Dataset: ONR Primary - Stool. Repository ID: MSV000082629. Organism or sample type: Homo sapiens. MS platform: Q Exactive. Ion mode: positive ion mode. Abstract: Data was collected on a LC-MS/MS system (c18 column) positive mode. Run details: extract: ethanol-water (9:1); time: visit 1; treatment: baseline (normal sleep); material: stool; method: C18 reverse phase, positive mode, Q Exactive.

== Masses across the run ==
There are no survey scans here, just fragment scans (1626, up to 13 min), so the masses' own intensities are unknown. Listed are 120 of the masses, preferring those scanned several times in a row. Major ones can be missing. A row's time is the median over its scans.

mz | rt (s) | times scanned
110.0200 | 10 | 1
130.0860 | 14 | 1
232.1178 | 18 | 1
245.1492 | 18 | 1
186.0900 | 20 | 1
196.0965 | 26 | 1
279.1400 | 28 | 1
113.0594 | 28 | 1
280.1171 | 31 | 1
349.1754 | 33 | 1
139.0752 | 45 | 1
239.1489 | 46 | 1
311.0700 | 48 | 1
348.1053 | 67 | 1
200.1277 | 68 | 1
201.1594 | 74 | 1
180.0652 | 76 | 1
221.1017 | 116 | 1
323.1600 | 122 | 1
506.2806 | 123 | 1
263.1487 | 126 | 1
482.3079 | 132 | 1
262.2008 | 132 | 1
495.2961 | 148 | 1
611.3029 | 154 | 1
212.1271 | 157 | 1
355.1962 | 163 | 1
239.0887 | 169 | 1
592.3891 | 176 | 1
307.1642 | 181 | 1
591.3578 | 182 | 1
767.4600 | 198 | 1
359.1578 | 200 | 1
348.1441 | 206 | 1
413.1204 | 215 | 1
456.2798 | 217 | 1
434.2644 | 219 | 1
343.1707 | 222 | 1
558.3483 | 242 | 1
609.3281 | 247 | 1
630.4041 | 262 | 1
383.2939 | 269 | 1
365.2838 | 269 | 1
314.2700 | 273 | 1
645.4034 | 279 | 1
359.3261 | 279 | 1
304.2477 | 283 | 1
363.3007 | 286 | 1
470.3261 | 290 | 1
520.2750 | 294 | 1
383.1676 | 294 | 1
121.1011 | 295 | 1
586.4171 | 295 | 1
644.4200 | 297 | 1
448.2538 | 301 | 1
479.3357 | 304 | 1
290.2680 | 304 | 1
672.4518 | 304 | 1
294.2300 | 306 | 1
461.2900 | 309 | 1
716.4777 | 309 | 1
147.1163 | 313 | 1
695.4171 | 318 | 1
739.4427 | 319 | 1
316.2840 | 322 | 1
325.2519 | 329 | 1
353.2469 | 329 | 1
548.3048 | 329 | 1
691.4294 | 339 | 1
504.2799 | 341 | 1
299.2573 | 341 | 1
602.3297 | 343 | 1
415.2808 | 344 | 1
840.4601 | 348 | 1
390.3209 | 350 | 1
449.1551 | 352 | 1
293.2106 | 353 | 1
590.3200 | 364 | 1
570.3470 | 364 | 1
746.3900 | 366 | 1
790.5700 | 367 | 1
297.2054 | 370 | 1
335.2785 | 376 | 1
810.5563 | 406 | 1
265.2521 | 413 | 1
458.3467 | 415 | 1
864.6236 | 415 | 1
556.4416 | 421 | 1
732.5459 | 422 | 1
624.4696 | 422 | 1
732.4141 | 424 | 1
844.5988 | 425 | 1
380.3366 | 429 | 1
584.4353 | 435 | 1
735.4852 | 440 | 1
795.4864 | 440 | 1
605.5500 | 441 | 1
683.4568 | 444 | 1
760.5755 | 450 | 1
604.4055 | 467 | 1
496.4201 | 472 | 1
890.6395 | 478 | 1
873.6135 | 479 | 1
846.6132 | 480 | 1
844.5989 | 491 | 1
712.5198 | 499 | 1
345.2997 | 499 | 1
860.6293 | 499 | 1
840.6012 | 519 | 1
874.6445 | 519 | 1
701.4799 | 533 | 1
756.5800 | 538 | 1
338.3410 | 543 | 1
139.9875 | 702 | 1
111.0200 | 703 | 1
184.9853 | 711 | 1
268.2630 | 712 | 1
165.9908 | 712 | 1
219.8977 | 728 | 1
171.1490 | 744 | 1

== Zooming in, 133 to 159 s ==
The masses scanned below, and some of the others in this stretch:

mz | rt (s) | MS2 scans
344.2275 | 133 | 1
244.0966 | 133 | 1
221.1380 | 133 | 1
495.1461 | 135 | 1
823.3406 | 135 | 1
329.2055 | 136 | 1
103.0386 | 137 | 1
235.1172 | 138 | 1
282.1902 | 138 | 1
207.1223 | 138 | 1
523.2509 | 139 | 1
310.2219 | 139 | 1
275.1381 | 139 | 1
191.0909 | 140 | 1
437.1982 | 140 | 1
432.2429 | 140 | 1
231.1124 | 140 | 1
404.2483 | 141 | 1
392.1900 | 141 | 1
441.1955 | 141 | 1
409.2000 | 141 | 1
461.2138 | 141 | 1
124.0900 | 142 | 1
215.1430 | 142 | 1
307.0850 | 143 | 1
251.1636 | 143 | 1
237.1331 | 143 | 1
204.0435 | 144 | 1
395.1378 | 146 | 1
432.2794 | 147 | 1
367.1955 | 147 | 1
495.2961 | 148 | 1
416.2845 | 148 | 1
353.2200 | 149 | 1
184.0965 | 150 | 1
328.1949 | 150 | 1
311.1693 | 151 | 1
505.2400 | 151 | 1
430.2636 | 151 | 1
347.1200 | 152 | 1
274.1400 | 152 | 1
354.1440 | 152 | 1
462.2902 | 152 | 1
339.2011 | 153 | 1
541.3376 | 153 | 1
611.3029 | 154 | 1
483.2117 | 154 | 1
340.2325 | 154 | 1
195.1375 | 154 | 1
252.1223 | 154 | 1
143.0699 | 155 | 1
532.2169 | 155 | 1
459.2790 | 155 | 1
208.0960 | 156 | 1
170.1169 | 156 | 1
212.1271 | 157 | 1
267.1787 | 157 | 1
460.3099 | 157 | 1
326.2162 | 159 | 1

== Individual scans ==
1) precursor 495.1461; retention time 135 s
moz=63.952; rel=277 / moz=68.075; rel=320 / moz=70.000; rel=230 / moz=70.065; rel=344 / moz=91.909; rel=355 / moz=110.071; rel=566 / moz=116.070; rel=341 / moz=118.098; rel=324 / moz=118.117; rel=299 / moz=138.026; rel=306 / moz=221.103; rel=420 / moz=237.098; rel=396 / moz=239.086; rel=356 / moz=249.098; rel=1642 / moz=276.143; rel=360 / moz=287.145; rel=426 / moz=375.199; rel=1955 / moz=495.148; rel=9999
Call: By mass alone: 118.098 C4H12N3O+, 116.070 C5H10NO2+, 110.071 C5H8N3+, 70.065 C4H8N+. Possible markers: 110.071 (histidine immonium), 70.065 (proline immonium). No formula scored well. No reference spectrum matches.

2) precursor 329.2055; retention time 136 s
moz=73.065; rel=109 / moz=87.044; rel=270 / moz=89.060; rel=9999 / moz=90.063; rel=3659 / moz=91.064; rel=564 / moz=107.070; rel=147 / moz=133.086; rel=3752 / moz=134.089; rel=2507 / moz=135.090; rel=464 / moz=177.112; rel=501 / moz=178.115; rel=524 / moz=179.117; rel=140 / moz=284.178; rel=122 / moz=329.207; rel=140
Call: By mass alone: 89.060 C4H9O2+. Possible markers: 89.060 (polyethylene glycol unit). No formula scored well. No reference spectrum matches.

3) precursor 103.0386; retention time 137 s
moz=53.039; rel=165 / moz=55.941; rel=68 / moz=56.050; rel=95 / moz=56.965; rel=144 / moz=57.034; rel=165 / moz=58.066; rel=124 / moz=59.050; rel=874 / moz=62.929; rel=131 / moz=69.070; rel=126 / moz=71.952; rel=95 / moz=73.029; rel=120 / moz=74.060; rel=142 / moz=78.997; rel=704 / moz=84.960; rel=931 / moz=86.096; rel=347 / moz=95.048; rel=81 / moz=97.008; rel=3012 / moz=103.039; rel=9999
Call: Precursor loses CO2 to 59.050. By mass alone: 59.050 C3H7O+, 57.034 C3H5O+, 53.039 C4H5+. No formula scored well. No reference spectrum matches.

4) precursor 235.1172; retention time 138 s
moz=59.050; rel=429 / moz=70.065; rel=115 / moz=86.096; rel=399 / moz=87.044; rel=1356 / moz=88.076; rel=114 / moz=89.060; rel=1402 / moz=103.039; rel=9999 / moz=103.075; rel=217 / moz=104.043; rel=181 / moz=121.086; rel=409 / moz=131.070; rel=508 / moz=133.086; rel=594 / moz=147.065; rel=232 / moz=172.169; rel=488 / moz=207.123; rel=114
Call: C10H19O6+; most likely C10H18O6 as [M+H]+. No structure assigned.
Ranked candidates:
O=C1COCCOCCOCCOCCO1 as [M+H]+ (in silico), p=0.12
O=C(CO)OCCOCCOCCOCCO as [M+H-H2O]+, p=0.05
none of these, p=0.83
Assigned peaks:
131.070: C6H11O3+
121.086: C5H13O3+
103.039: C4H7O3+
89.060: C4H9O2+
87.044: C4H7O2+
59.050: C3H7O+

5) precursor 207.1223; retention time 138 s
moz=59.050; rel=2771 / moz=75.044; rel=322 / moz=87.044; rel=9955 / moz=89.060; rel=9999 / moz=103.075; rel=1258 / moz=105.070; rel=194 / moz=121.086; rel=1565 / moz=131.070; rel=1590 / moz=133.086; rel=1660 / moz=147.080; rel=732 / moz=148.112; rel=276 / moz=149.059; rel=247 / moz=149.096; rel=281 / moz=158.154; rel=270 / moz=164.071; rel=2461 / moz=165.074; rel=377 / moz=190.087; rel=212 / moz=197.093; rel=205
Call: [M+H]+ of C9H18O5; best candidate, uncertain: methyl 3-[2-(2-methoxyethoxy)ethoxy]propanoate, COCCOCCOCCC(=O)OC.
Ranked candidates for C9H18O5 [M+H]+:
methyl 3-[2-(2-methoxyethoxy)ethoxy]propanoate, COCCOCCOCCC(=O)OC, p=0.60
none of these, p=0.40
Assigned peaks:
131.070: C6H11O3+ (C3H8O2 lost)
121.086: C5H13O3+ (C4H6O2 lost)
103.075: C5H11O2+
89.060: C4H9O2+
87.044: C4H7O2+
59.050: C3H7O+

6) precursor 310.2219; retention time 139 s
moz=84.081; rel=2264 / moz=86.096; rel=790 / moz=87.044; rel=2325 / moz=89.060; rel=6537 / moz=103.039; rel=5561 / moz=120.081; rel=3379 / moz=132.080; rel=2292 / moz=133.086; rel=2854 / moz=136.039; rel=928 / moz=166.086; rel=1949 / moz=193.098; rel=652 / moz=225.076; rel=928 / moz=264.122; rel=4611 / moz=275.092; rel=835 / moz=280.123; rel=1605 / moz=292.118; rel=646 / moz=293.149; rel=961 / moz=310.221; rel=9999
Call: Tentative composition C14H32NO6+.
Assigned peaks:
310.221: C14H32NO6+ precursor
166.086: C9H12NO2+
132.080: C9H10N+
120.081: C8H10N+
103.039: C4H7O3+
89.060: C4H9O2+
87.044: C4H7O2+
86.096: C5H12N+
84.081: C5H10N+

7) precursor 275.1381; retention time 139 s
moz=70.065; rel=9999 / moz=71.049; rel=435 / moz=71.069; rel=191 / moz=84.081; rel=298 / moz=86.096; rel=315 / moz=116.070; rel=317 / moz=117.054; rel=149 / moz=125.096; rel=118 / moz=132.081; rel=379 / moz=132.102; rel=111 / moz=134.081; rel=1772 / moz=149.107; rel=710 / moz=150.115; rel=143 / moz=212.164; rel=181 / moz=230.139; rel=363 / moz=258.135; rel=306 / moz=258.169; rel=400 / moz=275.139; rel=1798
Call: C15H19N2O3+; most likely C15H18N2O3 as [M+H]+. No structure assigned. Likely class: Carboxylic acids and derivatives.
Ranked candidates for C15H18N2O3 [M+H]+:
O=C(O)C1Cc2ccccc2CN1C(=O)C1CCCN1, p=0.32
O=C(NC1(C(=O)O)Cc2ccccc2C1)C1CCCN1 (in silico), p=0.05
O=C(O)C1c2ccccc2CCN1C(=O)C1CCCN1, p=0.04
none of these, p=0.59
Assigned peaks:
275.139: C15H19N2O3+ precursor
149.107: C9H13N2+
134.081: C5H12NO3+
71.049: C4H7O+
70.065: C4H8N+

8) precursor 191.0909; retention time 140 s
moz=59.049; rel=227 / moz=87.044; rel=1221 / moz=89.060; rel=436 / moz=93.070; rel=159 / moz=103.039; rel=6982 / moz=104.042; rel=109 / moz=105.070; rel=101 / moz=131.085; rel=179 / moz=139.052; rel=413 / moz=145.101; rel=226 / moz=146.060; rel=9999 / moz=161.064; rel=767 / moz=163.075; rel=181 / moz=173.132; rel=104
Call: Composition C8H15O5+; not identified further. A better scan would help confirm this. Some main peaks are unassigned, so the spectrum may be mixed.

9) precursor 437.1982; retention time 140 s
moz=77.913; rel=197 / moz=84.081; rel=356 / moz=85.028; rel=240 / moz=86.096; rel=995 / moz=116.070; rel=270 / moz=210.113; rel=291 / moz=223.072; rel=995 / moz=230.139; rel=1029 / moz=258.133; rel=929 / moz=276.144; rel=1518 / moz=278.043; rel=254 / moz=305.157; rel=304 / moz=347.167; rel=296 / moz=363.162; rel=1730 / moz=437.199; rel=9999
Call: Precursor loses C5H8O4 to 305.157. By mass alone: 116.070 C5H10NO2+, 86.096 C5H12N+, 85.028 C4H5O2+, 84.081 C5H10N+. Possible markers: 86.096 (leucine or isoleucine immonium), 84.081 (lysine or pipecolate immonium). No formula scored well. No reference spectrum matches.

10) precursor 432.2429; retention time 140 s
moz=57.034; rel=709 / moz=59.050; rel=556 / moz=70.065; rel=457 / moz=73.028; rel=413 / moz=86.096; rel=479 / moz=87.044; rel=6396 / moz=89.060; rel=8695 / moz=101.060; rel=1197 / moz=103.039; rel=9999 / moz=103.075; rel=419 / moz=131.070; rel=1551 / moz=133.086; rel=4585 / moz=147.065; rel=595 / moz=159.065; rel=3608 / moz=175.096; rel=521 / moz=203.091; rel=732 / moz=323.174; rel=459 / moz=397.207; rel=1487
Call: Tentative composition C17H38NO11+.
Ranked candidates for C17H34O11 [M+NH4]+:
O=C(O)OCCOCCOCCOCCOCCOCCOCCOCCO, p=0.49
none of these, p=0.51
Assigned peaks:
397.207: C17H33O10+ (H2O + NH3 lost)
203.091: C9H15O5+
175.096: C8H15O4+
159.065: C7H11O4+
147.065: C6H11O4+
131.070: C6H11O3+
103.075: C5H11O2+
103.039: C4H7O3+
101.060: C5H9O2+
89.060: C4H9O2+
87.044: C4H7O2+
73.028: C3H5O2+
59.050: C3H7O+
57.034: C3H5O+

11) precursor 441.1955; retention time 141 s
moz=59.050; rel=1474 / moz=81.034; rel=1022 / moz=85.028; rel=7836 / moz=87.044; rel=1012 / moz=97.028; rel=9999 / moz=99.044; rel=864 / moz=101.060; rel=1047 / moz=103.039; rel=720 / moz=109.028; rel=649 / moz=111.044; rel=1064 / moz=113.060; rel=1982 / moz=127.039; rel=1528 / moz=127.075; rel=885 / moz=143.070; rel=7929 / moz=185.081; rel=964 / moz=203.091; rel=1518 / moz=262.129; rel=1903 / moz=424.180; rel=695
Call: Composition C18H33O12+; not identified further.
Assigned peaks:
203.091: C9H15O5+
185.081: C9H13O4+
143.070: C7H11O3+
127.075: C7H11O2+
127.039: C6H7O3+
113.060: C6H9O2+
111.044: C6H7O2+
109.028: C6H5O2+
103.039: C4H7O3+
101.060: C5H9O2+
99.044: C5H7O2+
97.028: C5H5O2+
87.044: C4H7O2+
85.028: C4H5O2+
81.034: C5H5O+
59.050: C3H7O+

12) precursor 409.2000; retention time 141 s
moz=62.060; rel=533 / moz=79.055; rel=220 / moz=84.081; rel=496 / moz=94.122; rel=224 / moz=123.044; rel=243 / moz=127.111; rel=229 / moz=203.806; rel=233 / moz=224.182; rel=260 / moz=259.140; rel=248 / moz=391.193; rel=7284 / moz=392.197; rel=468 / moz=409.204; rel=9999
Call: By mass alone: 84.081 C5H10N+, 62.060 C2H8NO+. No formula scored well. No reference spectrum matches.

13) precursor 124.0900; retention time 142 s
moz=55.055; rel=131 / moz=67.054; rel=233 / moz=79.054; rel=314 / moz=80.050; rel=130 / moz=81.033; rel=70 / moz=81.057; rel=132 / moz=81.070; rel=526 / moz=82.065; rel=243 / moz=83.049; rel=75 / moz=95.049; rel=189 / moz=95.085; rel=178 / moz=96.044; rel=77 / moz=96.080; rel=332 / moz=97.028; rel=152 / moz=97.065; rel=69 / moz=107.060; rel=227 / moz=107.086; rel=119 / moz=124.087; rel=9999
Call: By mass alone: 107.086 C8H11+, 97.065 C6H9O+, 95.085 C7H11+, 95.049 C6H7O+, 83.049 C5H7O+, 81.070 C6H9+, 81.033 C5H5O+, 79.054 C6H7+, 67.054 C5H7+, 55.055 C4H7+. No formula scored well. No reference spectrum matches.

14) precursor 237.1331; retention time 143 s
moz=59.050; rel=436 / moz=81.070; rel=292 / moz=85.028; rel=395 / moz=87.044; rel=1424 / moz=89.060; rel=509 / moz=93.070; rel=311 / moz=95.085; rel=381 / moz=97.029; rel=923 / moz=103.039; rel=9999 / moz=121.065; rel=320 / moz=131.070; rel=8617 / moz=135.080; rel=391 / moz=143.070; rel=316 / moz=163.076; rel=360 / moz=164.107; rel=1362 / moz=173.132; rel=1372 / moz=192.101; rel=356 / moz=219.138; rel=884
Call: [M+H]+ of C10H20O6, probably ethyl 2-[2-[2-(2-hydroxyethoxy)ethoxy]ethoxy]acetate, CCOC(=O)COCCOCCOCCO. Likely class: Carboxylic acids and derivatives.
Ranked candidates for C10H20O6 [M+H]+:
ethyl 2-[2-[2-(2-hydroxyethoxy)ethoxy]ethoxy]acetate, CCOC(=O)COCCOCCOCCO, p=0.71
none of these, p=0.29
Assigned peaks:
131.070: C6H11O3+
103.039: C4H7O3+
97.029: C5H5O2+
89.060: C4H9O2+
87.044: C4H7O2+
59.050: C3H7O+

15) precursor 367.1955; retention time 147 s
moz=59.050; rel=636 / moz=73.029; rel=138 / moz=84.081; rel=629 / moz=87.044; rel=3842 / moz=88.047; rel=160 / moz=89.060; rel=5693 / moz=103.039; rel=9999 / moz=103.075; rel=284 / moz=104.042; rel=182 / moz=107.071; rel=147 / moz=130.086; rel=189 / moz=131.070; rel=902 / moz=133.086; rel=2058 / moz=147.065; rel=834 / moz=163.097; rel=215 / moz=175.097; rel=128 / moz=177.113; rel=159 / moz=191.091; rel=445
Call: C16H31O9+; most likely C16H30O9 as [M+H]+. No structure assigned.
Ranked candidates for C16H30O9 [M+H]+:
O=C1COCCOCCOCCOCCOCCOCCOCCO1 (in silico), p=0.17
none of these, p=0.83
Assigned peaks:
191.091: C8H15O5+
147.065: C6H11O4+
131.070: C6H11O3+
103.039: C4H7O3+
89.060: C4H9O2+
87.044: C4H7O2+
59.050: C3H7O+

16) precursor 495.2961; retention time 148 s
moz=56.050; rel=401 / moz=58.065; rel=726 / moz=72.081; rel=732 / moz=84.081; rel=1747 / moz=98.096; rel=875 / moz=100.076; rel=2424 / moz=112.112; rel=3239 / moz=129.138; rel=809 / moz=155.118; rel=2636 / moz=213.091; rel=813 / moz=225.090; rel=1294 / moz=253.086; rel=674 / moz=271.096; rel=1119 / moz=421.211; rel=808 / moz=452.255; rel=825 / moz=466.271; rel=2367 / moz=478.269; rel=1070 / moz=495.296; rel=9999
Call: C28H39N4O4+; most likely C28H38N4O4 as [M+H]+. No structure assigned.
Ranked candidates for C28H38N4O4 [M+H]+:
O=C1CC2NCCCNCCCCN(CCCN1)C(=O)CCc1ccc(O)c(c1)Oc1ccc2cc1 (in silico), p=0.17
O=C1CC2NCCCNCCCCN(CCCN1)C(=O)C(Cc1ccc(O)cc1)c1cc2ccc1O (in silico), p=0.03
none of these, p=0.80
Assigned peaks:
495.296: C28H39N4O4+ precursor
478.269: C28H36N3O4+ (NH3 lost)
466.271: C27H36N3O4+ (CH3N lost)
452.255: C26H34N3O4+ (C2H5N lost)
421.211: C25H29N2O4+ (C3H10N2 lost)
271.096: C16H15O4+
253.086: C16H13O3+
225.090: C15H13O2+
213.091: C14H13O2+
155.118: C8H15N2O+
129.138: C7H17N2+
112.112: C7H14N+
100.076: C5H10NO+
98.096: C6H12N+
84.081: C5H10N+
72.081: C4H10N+
58.065: C3H8N+
56.050: C3H6N+

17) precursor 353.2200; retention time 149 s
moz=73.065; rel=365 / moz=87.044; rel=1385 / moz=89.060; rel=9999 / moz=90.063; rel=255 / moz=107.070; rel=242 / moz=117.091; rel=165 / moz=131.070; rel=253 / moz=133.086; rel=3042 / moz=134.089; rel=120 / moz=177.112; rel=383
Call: By mass alone: 89.060 C4H9O2+, 87.044 C4H7O2+. Possible markers: 89.060 (polyethylene glycol unit). No formula scored well. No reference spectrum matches.

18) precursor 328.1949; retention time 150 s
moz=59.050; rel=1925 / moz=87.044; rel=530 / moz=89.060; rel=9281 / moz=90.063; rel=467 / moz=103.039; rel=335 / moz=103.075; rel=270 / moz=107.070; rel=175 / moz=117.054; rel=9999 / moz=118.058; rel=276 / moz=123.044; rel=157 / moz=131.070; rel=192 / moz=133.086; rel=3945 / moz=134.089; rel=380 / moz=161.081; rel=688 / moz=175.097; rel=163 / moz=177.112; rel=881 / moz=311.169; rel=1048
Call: [M+NH4]+ of C13H26O8, probably COC(=O)COCCOCCOCCOCCOCCO. Likely class: Carboxylic acids and derivatives.
Ranked candidates for C13H26O8 [M+NH4]+:
COC(=O)COCCOCCOCCOCCOCCO, p=0.72
none of these, p=0.28
Assigned peaks:
311.169: C13H27O8+ (NH3 lost)
177.112: C8H17O4+
161.081: C7H13O4+
117.054: C5H9O3+
89.060: C4H9O2+
87.044: C4H7O2+
59.050: C3H7O+

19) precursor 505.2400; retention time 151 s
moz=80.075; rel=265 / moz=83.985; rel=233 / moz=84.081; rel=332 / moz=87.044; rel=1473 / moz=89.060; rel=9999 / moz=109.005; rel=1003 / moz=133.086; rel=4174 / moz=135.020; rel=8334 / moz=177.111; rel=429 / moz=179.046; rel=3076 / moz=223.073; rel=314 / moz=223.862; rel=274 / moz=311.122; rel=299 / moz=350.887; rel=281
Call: By mass alone: 89.060 C4H9O2+, 87.044 C4H7O2+. Possible markers: 89.060 (polyethylene glycol unit). No formula scored well. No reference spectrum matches.

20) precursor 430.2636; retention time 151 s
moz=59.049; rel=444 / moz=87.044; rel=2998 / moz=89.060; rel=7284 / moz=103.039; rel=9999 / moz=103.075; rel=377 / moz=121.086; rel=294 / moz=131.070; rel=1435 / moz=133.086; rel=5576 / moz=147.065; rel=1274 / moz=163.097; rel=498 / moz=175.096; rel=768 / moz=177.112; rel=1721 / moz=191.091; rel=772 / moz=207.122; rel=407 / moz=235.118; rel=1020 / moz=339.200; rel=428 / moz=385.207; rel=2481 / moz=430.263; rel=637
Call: [M+NH4]+ of C18H36O10; best candidate, uncertain: CCOC(=O)COCCOCCOCCOCCOCCOCCOCCO. Likely class: Carboxylic acids and derivatives.
Ranked candidates for C18H36O10 [M+NH4]+:
CCOC(=O)COCCOCCOCCOCCOCCOCCOCCO, p=0.69
COC(=O)CCOCCOCCOCCOCCOCCOCCOCCO, p=0.05
none of these, p=0.26
Assigned peaks:
430.263: C18H40NO10+ precursor
385.207: C16H33O10+ (C2H7N lost)
339.200: C15H31O8+ (C3H9NO2 lost)
235.118: C10H19O6+
207.122: C9H19O5+
191.091: C8H15O5+
177.112: C8H17O4+
175.096: C8H15O4+
163.097: C7H15O4+
147.065: C6H11O4+
131.070: C6H11O3+
103.039: C4H7O3+
89.060: C4H9O2+
87.044: C4H7O2+
59.049: C3H7O+

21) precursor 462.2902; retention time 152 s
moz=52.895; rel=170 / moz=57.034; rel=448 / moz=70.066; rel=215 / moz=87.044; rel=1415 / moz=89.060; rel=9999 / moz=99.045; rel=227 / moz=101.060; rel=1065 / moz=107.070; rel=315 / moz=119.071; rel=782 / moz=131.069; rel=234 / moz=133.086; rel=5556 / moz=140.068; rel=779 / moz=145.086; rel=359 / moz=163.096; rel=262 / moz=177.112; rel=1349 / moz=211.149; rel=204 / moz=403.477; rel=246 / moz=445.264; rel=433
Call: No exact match. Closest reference: undecaethylene glycol, OCCOCCOCCOCCOCCOCCOCCOCCOCCOCCOCCO ([M+NH4]+ 520.3328), shifted by -58.0419 (-C3H6O). That gives C19H40O11 ([M+NH4]+). The link is tentative.
Assigned peaks:
445.264: C19H41O11+ (NH3 lost)
177.112: C8H17O4+
163.096: C7H15O4+
131.069: C6H11O3+
119.071: C5H11O3+
89.060: C4H9O2+
87.044: C4H7O2+

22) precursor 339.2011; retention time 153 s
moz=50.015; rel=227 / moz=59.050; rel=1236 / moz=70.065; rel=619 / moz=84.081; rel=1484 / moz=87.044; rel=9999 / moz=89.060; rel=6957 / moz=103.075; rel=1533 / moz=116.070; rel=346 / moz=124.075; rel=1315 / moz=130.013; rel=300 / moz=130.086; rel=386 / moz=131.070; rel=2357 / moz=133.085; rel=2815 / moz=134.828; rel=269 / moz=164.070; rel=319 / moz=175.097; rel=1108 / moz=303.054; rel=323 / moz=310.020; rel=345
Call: By mass alone: 131.070 C6H11O3+, 124.075 C7H10NO+, 103.075 C5H11O2+, 89.060 C4H9O2+, 87.044 C4H7O2+, 84.081 C5H10N+, 70.065 C4H8N+, 59.050 C3H7O+. Possible markers: 89.060 (polyethylene glycol unit). No formula scored well. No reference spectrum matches.

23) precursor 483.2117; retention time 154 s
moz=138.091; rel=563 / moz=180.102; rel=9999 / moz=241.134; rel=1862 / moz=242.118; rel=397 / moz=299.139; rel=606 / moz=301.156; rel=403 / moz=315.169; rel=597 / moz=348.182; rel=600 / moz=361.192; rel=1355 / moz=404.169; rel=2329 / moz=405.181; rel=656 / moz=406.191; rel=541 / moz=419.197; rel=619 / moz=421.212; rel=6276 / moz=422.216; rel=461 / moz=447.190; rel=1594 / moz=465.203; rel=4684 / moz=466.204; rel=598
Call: Composition C26H31N2O7+; not identified further.
Assigned peaks:
465.203: C26H29N2O6+ (H2O lost)
447.190: C26H27N2O5+ (2 H2O lost)
421.212: C25H29N2O4+ (CH2O3 lost)
419.197: C25H27N2O4+ (CH2O2 + H2O lost)
405.181: C24H25N2O4+ (C2H6O3 lost)
404.169: C21H26NO7+ (C5H5N lost)
361.192: C23H25N2O2+
315.169: C18H23N2O3+
299.139: C17H19N2O3+
241.134: C15H17N2O+
180.102: C10H14NO2+
138.091: C8H12NO+

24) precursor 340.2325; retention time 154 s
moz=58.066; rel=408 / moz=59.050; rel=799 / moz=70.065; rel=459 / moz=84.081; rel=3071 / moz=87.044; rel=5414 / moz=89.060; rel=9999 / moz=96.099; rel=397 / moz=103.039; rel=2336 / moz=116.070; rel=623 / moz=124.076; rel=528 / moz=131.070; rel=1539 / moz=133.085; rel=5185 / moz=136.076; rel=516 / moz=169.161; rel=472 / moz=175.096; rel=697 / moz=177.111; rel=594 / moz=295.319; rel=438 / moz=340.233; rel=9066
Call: Tentative composition C15H34NO7+. Another ion of the same compound would help confirm this.
Assigned peaks:
340.233: C15H34NO7+ precursor
177.111: C8H17O4+
175.096: C8H15O4+
136.076: C8H10NO+
131.070: C6H11O3+
124.076: C7H10NO+
116.070: C5H10NO2+
103.039: C4H7O3+
89.060: C4H9O2+
87.044: C4H7O2+
84.081: C5H10N+
70.065: C4H8N+
59.050: C3H7O+
58.066: C3H8N+

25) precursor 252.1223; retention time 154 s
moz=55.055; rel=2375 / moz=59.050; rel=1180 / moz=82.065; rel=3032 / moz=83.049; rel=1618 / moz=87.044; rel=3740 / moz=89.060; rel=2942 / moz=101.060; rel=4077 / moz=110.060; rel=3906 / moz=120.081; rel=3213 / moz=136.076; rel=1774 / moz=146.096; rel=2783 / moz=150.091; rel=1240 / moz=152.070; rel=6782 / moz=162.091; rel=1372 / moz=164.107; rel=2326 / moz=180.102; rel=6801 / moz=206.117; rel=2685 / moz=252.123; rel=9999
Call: C13H18NO4+; most likely C13H17NO4 as [M+H]+. No structure assigned.
Assigned peaks:
252.123: C13H18NO4+ precursor
206.117: C12H16NO2+ (CH2O2 lost)
180.102: C10H14NO2+ (C3H4O2 lost)
164.107: C10H14NO+ (C3H4O3 lost)
162.091: C10H12NO+ (C3H6O3 lost)
152.070: C8H10NO2+
150.091: C9H12NO+
146.096: C10H12N+
136.076: C8H10NO+
120.081: C8H10N+
110.060: C6H8NO+
101.060: C5H9O2+
89.060: C4H9O2+
87.044: C4H7O2+
83.049: C5H7O+
82.065: C5H8N+
59.050: C3H7O+
55.055: C4H7+

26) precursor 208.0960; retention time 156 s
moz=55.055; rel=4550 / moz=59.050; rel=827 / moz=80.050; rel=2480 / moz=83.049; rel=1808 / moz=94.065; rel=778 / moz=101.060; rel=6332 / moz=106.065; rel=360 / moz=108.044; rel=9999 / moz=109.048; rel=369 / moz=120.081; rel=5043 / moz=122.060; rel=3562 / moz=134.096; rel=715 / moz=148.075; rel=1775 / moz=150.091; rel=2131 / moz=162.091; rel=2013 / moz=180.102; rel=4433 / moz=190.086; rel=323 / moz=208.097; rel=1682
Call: Composition C11H14NO3+; not identified further.
Ranked candidates:
5-[2-formyl-5-(hydroxymethyl)pyrrol-1-yl]pentanoic acid, O=Cc1ccc(CO)n1CCCCC(=O)O as [M+H-H2O]+ (in silico), p=0.06
CC(C)C1C(=O)OCc2ccc(C=O)n21 as [M+H]+, p=0.06
CC(CC(=O)O)Cn1c(C=O)ccc1CO as [M+H-H2O]+ (in silico), p=0.03
none of these, p=0.85
Assigned peaks:
208.097: C11H14NO3+ precursor
180.102: C10H14NO2+ (CO lost)
162.091: C10H12NO+ (CH2O2 lost)
150.091: C9H12NO+ (C2H2O2 lost)
148.075: C9H10NO+ (C2H4O2 lost)
134.096: C9H12N+ (C2H2O3 lost)
122.060: C7H8NO+ (C4H6O2 lost)
120.081: C8H10N+ (C3H4O3 lost)
108.044: C6H6NO+
101.060: C5H9O2+
94.065: C6H8N+
83.049: C5H7O+
80.050: C5H6N+
59.050: C3H7O+
55.055: C4H7+

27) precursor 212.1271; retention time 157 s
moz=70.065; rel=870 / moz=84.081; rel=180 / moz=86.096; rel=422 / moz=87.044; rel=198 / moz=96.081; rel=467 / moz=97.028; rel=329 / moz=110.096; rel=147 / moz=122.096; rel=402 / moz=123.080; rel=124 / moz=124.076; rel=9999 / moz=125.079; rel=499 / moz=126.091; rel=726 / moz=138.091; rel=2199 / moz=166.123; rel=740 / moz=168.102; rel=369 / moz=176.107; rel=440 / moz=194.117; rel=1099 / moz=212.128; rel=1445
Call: Composition C11H18NO3+; not identified further.
Assigned peaks:
212.128: C11H18NO3+ precursor
194.117: C11H16NO2+ (H2O lost)
176.107: C11H14NO+ (2 H2O lost)
166.123: C10H16NO+ (CH2O2 lost)
138.091: C8H12NO+ (C3H6O2 lost)
126.091: C7H12NO+ (C4H6O2 lost)
124.076: C7H10NO+ (C4H8O2 lost)
122.096: C8H12N+ (C3H6O3 lost)
96.081: C6H10N+
86.096: C5H12N+
70.065: C4H8N+

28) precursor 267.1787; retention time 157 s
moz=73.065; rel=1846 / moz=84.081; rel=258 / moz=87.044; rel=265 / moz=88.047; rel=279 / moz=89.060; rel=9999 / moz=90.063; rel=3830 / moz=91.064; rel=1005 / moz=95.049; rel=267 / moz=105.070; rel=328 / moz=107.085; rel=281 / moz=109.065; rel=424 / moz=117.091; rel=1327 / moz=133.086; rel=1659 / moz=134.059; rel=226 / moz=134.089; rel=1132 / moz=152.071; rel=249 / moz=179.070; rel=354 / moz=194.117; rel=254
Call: C12H27O6+; most likely C12H26O6 as [M+H]+. No structure assigned. Likely class: Organooxygen compounds.
Ranked candidates for C12H26O6 [M+H]+:
3,6,9,12,15-Pentaoxaheptadecan-1-ol, CCOCCOCCOCCOCCOCCO, p=0.45
none of these, p=0.55
Assigned peaks:
117.091: C6H13O2+
109.065: C7H9O+
89.060: C4H9O2+
73.065: C4H9O+

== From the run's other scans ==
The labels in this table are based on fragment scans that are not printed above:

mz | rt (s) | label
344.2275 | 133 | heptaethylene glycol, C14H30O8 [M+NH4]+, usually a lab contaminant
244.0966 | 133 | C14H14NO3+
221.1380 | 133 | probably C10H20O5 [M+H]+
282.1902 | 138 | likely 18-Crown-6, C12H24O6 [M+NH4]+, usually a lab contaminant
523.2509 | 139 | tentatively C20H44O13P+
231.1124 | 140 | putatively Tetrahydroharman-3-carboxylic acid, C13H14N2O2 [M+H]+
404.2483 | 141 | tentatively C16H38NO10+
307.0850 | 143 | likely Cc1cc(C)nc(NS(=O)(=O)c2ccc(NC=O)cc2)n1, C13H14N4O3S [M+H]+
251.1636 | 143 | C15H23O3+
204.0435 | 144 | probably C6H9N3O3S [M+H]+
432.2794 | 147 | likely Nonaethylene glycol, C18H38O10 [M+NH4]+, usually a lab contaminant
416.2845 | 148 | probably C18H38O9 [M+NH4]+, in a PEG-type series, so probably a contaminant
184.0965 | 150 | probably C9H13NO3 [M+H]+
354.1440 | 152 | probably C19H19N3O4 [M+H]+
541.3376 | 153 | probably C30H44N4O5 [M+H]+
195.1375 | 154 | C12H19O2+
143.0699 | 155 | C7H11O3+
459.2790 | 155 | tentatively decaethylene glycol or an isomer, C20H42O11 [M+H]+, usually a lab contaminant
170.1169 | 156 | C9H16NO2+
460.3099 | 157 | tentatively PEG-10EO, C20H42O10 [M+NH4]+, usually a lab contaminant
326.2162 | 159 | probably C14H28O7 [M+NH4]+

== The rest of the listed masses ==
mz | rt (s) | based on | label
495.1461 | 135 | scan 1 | unlabelled
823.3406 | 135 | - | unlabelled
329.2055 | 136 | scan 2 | unlabelled
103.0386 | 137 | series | likely a PEG-type polymer or detergent, in a series with steps of C2H4O
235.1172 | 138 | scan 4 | probably C10H18O6 [M+H]+, in a PEG-type series, so probably a contaminant
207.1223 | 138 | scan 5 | tentatively methyl 3-[2-(2-methoxyethoxy)ethoxy]propanoate, C9H18O5 [M+H]+, usually a lab contaminant
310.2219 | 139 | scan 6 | tentatively C14H32NO6+
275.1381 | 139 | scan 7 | probably C15H18N2O3 [M+H]+
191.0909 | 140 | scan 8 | probably C8H15O5+ (the spectrum may be mixed), in a PEG-type series, so probably a contaminant
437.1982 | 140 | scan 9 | unlabelled
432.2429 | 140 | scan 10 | tentatively C17H38NO11+
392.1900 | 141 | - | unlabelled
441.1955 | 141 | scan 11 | C18H33O12+
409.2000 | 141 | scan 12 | unlabelled
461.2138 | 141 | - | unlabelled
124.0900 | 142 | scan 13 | unlabelled
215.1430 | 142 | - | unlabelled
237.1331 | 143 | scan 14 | likely ethyl 2-[2-[2-(2-hydroxyethoxy)ethoxy]ethoxy]acetate, C10H20O6 [M+H]+, usually a lab contaminant
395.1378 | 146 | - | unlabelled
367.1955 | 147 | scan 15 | probably C16H30O9 [M+H]+, in a PEG-type series, so probably a contaminant
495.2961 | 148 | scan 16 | probably C28H38N4O4 [M+H]+
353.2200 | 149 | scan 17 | unlabelled
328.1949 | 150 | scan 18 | likely COC(=O)COCCOCCOCCOCCOCCO, C13H26O8 [M+NH4]+, usually a lab contaminant
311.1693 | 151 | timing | probably [M+H]+ of the molecule that gives 328.1949 (likely COC(=O)COCCOCCOCCOCCOCCO), usually a lab contaminant
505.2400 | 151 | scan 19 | unlabelled
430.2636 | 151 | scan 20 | tentatively CCOC(=O)COCCOCCOCCOCCOCCOCCOCCO, C18H36O10 [M+NH4]+, usually a lab contaminant
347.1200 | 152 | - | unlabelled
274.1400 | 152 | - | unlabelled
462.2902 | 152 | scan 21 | probably C19H40O11 [M+NH4]+
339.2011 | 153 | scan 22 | unlabelled
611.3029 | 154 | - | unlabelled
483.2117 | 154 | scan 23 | C26H31N2O7+
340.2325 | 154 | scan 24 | tentatively C15H34NO7+
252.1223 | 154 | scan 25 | probably C13H17NO4 [M+H]+
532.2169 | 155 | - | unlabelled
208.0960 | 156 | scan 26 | C11H14NO3+
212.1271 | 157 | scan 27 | C11H18NO3+
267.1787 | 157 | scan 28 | probably C12H26O6 [M+H]+

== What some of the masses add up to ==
- At 150 s, 2 masses probably come from one molecule, likely COC(=O)COCCOCCOCCOCCOCCO (C13H26O8), usually a lab contaminant: 328.1949 [M+NH4]+ and 311.1693 [M+H]+.